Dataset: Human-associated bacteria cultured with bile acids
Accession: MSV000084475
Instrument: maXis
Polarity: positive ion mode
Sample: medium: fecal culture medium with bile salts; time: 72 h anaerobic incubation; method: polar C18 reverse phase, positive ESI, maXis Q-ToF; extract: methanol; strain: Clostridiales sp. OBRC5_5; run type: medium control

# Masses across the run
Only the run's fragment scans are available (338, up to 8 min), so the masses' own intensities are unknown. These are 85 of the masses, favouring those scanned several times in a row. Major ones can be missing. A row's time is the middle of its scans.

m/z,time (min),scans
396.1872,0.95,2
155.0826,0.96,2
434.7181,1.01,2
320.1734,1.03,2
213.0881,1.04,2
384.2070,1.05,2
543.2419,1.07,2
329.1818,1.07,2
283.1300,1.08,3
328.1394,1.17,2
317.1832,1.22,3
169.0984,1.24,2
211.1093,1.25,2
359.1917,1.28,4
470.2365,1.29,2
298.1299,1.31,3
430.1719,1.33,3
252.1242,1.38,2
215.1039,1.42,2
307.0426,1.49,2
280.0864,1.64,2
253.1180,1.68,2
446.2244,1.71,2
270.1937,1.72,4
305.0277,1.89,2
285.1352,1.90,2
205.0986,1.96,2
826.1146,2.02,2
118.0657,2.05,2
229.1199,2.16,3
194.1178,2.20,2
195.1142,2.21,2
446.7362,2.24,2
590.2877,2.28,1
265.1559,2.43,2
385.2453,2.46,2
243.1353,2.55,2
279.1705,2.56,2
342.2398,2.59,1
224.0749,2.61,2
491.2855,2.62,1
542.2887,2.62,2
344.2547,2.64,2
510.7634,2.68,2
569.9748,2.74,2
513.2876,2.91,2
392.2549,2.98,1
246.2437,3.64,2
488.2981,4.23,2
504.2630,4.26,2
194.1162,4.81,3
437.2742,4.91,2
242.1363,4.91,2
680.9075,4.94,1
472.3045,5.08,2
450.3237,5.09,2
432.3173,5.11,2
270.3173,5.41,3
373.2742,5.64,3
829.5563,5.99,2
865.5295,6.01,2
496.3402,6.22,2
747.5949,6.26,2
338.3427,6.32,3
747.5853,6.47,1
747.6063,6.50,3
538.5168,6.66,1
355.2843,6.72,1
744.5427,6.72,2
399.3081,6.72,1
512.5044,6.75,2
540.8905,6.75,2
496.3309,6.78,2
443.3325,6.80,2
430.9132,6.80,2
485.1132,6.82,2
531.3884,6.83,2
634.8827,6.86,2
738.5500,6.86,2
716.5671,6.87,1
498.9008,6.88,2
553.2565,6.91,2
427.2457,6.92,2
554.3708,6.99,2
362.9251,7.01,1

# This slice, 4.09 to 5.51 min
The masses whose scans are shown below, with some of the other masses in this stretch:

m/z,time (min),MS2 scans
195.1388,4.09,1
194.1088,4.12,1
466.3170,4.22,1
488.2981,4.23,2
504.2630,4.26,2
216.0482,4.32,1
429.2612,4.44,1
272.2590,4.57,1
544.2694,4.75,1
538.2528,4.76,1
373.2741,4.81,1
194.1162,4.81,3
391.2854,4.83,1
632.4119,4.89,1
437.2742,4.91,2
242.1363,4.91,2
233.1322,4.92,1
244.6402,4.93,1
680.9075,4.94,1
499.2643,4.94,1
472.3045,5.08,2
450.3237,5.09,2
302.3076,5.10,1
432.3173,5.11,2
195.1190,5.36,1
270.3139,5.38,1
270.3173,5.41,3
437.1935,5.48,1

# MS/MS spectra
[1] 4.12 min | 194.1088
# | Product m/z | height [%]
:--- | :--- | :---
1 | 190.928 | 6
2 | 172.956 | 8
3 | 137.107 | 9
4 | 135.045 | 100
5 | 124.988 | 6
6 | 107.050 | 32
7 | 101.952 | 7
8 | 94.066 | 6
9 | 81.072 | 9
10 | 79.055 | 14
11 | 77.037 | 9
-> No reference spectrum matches. No formula scored well.

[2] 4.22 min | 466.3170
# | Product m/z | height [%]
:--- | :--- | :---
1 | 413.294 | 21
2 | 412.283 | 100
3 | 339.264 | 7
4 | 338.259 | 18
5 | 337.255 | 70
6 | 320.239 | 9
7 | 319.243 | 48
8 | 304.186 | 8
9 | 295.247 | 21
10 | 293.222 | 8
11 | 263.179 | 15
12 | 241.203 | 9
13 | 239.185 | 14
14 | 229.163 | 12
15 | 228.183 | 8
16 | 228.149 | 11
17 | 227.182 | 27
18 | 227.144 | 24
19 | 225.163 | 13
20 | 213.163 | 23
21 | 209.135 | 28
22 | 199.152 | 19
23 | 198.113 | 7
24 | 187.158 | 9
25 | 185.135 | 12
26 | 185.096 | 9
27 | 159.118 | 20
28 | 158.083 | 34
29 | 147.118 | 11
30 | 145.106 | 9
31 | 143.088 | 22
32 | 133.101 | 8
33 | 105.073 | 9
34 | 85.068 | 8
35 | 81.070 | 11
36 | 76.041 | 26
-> Ion formula C26H44NO6+; adduct and structure open. A better scan would help confirm this.

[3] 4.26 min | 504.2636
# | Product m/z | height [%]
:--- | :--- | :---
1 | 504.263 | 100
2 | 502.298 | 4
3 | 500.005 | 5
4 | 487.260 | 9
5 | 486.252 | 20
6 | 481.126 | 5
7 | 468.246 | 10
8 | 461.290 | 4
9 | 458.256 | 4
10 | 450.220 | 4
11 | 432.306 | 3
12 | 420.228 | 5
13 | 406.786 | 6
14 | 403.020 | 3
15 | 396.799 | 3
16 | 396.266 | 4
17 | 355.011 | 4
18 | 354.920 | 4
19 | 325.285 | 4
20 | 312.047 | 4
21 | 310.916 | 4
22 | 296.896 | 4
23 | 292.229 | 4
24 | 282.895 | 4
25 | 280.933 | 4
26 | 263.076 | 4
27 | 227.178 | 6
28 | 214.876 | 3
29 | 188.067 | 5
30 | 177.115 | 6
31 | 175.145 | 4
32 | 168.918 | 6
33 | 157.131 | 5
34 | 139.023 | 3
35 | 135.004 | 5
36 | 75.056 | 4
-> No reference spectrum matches. Formula candidates: C19H39N5NaO9+, score 0.11. Precursor loses H2O to 486.252, CH2O2 to 458.256. By mass alone: 75.056 C2H7N2O+.

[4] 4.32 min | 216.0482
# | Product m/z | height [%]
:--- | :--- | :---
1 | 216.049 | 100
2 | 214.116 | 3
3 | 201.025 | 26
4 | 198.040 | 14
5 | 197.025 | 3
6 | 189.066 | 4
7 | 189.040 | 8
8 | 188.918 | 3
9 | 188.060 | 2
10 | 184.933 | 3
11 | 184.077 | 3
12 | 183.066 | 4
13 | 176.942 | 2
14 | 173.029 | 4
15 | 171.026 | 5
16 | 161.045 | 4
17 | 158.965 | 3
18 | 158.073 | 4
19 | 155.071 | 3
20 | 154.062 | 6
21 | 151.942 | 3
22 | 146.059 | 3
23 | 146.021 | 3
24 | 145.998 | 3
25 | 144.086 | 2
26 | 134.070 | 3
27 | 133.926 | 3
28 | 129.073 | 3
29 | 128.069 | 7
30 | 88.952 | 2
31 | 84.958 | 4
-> Ion formula probably C12H10NOS+.

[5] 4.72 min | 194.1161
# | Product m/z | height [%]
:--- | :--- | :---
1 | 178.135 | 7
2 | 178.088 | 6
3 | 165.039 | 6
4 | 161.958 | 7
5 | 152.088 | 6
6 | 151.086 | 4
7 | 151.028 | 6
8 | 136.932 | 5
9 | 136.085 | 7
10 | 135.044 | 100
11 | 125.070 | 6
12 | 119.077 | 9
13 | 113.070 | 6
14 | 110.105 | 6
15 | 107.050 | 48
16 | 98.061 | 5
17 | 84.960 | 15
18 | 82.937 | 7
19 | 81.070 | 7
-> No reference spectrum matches. No formula scored well. By mass alone: 81.070 C6H9+.

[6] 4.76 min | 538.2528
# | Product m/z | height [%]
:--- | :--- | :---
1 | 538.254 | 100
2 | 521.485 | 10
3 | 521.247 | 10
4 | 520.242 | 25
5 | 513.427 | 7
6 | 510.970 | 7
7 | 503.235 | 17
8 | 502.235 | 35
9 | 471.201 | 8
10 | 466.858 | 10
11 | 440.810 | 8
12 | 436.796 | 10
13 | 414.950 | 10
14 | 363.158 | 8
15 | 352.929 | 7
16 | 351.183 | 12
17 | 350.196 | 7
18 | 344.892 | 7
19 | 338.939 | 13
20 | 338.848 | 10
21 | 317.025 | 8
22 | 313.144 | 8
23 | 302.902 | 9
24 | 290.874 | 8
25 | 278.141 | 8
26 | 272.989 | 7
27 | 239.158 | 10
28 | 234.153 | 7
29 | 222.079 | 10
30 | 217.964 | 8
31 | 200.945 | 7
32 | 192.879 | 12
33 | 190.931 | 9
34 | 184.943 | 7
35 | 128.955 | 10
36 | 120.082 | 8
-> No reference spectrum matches. No formula scored well. Precursor loses H2O to 520.242. By mass alone: 120.082 C8H10N+. Commonly read as 120.082 (phenylalanine immonium), though other structures fit.

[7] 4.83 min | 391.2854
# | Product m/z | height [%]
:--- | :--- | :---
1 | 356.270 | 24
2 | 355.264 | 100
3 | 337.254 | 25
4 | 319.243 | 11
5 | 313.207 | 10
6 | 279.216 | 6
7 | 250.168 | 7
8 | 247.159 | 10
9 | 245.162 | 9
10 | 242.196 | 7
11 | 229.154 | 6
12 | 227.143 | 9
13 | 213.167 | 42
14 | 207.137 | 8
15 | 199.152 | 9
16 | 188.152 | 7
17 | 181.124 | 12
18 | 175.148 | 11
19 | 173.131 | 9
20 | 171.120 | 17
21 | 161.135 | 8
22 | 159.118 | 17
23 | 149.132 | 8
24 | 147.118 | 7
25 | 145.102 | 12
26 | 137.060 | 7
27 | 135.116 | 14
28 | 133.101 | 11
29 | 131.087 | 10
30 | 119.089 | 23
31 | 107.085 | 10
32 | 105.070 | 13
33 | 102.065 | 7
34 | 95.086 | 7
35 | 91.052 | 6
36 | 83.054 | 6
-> Ion formula C24H39O4+; adduct and structure open. (p = 0.99).
Peak formulas, by exact mass: m/z 95.086 C7H11+ | m/z 105.070 C8H9+ | m/z 107.085 C8H11+ | m/z 133.101 C10H13+ | m/z 135.116 C10H15+ | m/z 137.060 C8H9O2+ | m/z 145.102 C11H13+ | m/z 149.132 C11H17+ | m/z 175.148 C13H19+ | m/z 207.137 C13H19O2+ loss of C11H20O2 | m/z 319.243 C24H31+ | m/z 337.254 C24H33O+ loss of 3 H2O | m/z 355.264 C24H35O2+ loss of 2 H2O

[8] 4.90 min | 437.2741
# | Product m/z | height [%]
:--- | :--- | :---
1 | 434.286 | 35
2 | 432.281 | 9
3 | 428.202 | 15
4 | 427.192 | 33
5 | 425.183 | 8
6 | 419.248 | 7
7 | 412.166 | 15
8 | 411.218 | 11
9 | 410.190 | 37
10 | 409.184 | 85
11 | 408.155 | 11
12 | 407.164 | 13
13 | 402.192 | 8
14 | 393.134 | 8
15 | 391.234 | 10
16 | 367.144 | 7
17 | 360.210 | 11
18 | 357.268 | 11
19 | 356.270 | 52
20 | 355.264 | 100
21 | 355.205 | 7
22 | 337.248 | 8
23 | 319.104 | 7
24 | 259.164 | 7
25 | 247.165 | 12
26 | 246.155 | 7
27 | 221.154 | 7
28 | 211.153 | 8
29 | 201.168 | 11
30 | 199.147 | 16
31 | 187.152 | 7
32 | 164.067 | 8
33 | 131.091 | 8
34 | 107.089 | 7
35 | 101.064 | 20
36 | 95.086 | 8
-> Ion formula probably C25H41O4S+. A better scan would help confirm this. Some main peaks are unassigned, so the spectrum may be mixed.

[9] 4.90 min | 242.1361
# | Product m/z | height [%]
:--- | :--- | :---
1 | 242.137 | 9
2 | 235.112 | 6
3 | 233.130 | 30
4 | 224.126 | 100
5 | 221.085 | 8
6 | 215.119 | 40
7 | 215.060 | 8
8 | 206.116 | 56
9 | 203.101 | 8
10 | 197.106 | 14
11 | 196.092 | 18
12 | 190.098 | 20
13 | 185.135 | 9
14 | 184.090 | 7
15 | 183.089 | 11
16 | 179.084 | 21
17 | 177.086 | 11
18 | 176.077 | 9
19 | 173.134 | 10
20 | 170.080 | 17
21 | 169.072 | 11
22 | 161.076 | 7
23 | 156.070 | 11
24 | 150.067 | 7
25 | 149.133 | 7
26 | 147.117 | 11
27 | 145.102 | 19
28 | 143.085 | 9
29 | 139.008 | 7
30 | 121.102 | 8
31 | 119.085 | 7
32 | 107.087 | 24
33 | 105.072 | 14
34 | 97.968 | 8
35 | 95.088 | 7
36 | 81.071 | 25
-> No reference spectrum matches. No formula scored well. Precursor loses H2O to 224.126, 2 H2O to 206.116.

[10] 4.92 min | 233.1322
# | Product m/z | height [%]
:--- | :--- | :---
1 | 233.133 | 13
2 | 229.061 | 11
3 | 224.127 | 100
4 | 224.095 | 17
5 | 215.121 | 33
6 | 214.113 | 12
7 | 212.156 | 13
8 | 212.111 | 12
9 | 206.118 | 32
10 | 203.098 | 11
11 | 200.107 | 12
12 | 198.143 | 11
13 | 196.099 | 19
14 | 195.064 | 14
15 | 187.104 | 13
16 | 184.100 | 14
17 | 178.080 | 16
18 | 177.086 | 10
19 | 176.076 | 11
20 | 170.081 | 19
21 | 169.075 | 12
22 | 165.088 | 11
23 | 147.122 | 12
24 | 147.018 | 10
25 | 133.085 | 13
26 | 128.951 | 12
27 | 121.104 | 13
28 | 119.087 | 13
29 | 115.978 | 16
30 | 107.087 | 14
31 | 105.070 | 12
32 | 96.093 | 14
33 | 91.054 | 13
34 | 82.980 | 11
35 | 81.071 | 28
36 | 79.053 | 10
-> Ion formula probably C18H17+. The call may need more than this one scan. Some main peaks are unassigned, so the spectrum may be mixed.

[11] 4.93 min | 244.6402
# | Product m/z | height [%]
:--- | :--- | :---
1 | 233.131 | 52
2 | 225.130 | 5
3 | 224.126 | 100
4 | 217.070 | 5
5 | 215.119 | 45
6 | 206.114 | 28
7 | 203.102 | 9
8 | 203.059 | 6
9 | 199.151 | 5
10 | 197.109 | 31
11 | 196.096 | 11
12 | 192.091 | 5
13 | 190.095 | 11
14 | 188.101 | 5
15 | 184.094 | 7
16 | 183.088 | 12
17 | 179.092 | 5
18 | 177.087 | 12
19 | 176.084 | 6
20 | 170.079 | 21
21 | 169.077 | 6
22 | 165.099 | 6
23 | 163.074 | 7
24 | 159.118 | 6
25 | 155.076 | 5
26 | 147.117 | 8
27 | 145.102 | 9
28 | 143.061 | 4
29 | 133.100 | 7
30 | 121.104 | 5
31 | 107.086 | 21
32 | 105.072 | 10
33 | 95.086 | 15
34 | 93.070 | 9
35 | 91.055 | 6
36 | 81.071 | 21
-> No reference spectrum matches. No formula scored well.

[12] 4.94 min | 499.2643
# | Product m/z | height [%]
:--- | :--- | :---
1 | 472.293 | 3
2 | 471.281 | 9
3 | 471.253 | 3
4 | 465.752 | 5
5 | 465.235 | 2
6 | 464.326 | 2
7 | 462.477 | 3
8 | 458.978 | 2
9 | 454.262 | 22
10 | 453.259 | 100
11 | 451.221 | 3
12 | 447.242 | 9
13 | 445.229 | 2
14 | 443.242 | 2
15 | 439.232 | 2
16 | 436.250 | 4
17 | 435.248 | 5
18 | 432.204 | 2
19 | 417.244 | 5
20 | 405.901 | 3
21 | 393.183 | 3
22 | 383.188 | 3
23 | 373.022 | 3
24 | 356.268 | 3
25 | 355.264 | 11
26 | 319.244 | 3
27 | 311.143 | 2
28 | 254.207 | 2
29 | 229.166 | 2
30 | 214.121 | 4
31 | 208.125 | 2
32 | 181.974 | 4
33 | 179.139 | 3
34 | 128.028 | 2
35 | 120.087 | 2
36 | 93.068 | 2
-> Ion formula probably C27H40NaO7+. A better scan would help confirm this. (p = 0.77).
Peak formulas, by exact mass: m/z 355.264 C24H35O2+ loss of C3H5NaO5 | m/z 453.259 C26H38NaO5+ loss of CH2O2

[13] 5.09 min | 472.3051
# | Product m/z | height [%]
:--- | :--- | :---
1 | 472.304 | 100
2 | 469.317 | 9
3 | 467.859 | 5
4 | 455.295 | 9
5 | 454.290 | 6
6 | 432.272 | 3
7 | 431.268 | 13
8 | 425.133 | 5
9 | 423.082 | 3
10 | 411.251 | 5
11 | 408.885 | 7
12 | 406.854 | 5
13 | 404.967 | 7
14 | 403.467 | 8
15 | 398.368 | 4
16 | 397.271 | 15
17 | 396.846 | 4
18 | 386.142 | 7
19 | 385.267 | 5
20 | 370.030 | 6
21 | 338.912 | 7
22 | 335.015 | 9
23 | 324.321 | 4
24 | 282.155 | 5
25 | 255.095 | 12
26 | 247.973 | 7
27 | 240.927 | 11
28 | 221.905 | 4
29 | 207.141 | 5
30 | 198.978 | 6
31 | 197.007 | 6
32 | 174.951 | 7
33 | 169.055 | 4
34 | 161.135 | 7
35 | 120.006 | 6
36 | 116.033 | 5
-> Ion formula C26H43NNaO5+; adduct and structure open. A better scan would help confirm this.

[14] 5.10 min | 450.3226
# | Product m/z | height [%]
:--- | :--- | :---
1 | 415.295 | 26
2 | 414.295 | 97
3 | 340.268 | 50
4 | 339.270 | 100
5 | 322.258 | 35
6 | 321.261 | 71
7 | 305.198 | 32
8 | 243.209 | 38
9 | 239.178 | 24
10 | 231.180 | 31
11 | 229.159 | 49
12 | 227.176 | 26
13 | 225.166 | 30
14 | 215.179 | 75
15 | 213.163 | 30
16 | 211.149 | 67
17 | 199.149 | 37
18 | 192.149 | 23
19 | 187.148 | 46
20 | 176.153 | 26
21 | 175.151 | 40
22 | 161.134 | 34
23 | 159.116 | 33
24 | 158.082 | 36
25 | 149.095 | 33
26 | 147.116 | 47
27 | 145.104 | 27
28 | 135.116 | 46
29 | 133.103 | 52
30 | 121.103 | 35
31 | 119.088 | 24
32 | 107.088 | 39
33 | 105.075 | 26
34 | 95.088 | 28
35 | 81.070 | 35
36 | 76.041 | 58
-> glycodeoxycholic acid, CC(CCC(=O)NCC(=O)O)C1CCC2C3CCC4CC(O)CCC4(C)C3CC(O)C12C or a close isomer (C26H43NO5, [M+H]+).

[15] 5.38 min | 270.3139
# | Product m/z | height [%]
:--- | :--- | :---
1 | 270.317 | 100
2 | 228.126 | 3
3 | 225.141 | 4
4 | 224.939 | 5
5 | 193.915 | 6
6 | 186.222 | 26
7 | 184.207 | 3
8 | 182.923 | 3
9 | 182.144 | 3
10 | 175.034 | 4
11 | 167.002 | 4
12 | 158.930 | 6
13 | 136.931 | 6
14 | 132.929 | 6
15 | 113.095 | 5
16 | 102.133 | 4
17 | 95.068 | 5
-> Ion formula C18H40N+; adduct and structure open. A better scan would help confirm this.

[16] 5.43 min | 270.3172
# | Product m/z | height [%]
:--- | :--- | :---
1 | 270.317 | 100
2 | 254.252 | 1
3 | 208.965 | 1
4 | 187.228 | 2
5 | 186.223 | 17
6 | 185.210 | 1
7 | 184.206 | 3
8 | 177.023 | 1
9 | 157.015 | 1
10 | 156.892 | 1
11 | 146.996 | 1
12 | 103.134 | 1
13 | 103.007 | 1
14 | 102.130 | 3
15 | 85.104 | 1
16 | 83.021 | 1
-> Ion formula C18H40N+; adduct and structure open. A better scan would help confirm this.

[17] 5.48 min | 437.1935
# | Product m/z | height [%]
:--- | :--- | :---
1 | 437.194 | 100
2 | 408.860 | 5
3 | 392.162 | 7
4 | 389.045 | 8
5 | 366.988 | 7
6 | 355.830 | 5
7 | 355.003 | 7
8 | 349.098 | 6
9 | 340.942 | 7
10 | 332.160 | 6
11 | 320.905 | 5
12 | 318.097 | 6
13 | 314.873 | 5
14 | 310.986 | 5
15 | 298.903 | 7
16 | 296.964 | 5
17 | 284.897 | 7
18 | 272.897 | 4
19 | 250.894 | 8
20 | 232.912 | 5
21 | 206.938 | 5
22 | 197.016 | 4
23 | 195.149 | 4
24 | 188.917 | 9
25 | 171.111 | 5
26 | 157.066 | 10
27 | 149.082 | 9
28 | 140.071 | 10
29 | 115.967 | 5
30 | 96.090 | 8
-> Ion formula probably C24H30NaO6+. A better scan would help confirm this.

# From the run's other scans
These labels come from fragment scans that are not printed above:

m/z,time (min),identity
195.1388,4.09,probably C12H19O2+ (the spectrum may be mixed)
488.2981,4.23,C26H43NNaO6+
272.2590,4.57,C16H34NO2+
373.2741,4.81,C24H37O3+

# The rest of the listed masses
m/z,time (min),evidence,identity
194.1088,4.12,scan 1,not assigned
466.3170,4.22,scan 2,probably C26H44NO6+
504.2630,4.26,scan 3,not assigned
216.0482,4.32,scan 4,tentatively C12H10NOS+
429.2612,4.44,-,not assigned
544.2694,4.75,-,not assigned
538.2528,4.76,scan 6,not assigned
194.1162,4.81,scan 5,not assigned
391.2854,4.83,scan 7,C24H39O4+
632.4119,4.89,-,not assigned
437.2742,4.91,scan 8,tentatively C25H41O4S+ (the spectrum may be mixed)
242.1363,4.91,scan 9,not assigned
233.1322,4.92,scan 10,tentatively C18H17+ (the spectrum may be mixed)
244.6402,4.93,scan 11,not assigned
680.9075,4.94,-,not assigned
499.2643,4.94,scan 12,tentatively C27H40NaO7+
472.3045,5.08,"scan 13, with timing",probably [M+Na]+ of the molecule that gives 450.3237 (likely glycodeoxycholic acid or an isomer)
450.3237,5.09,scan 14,"likely glycodeoxycholic acid or an isomer, C26H43NO5 [M+H]+"
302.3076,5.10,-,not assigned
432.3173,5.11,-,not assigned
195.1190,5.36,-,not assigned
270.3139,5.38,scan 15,probably C18H40N+
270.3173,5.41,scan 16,probably C18H40N+
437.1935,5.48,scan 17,tentatively C24H30NaO6+

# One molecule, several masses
- At 5.09 min, 2 masses probably come from one molecule, likely glycodeoxycholic acid or an isomer (C26H43NO5): 450.3237 [M+H]+ and 472.3045 [M+Na]+.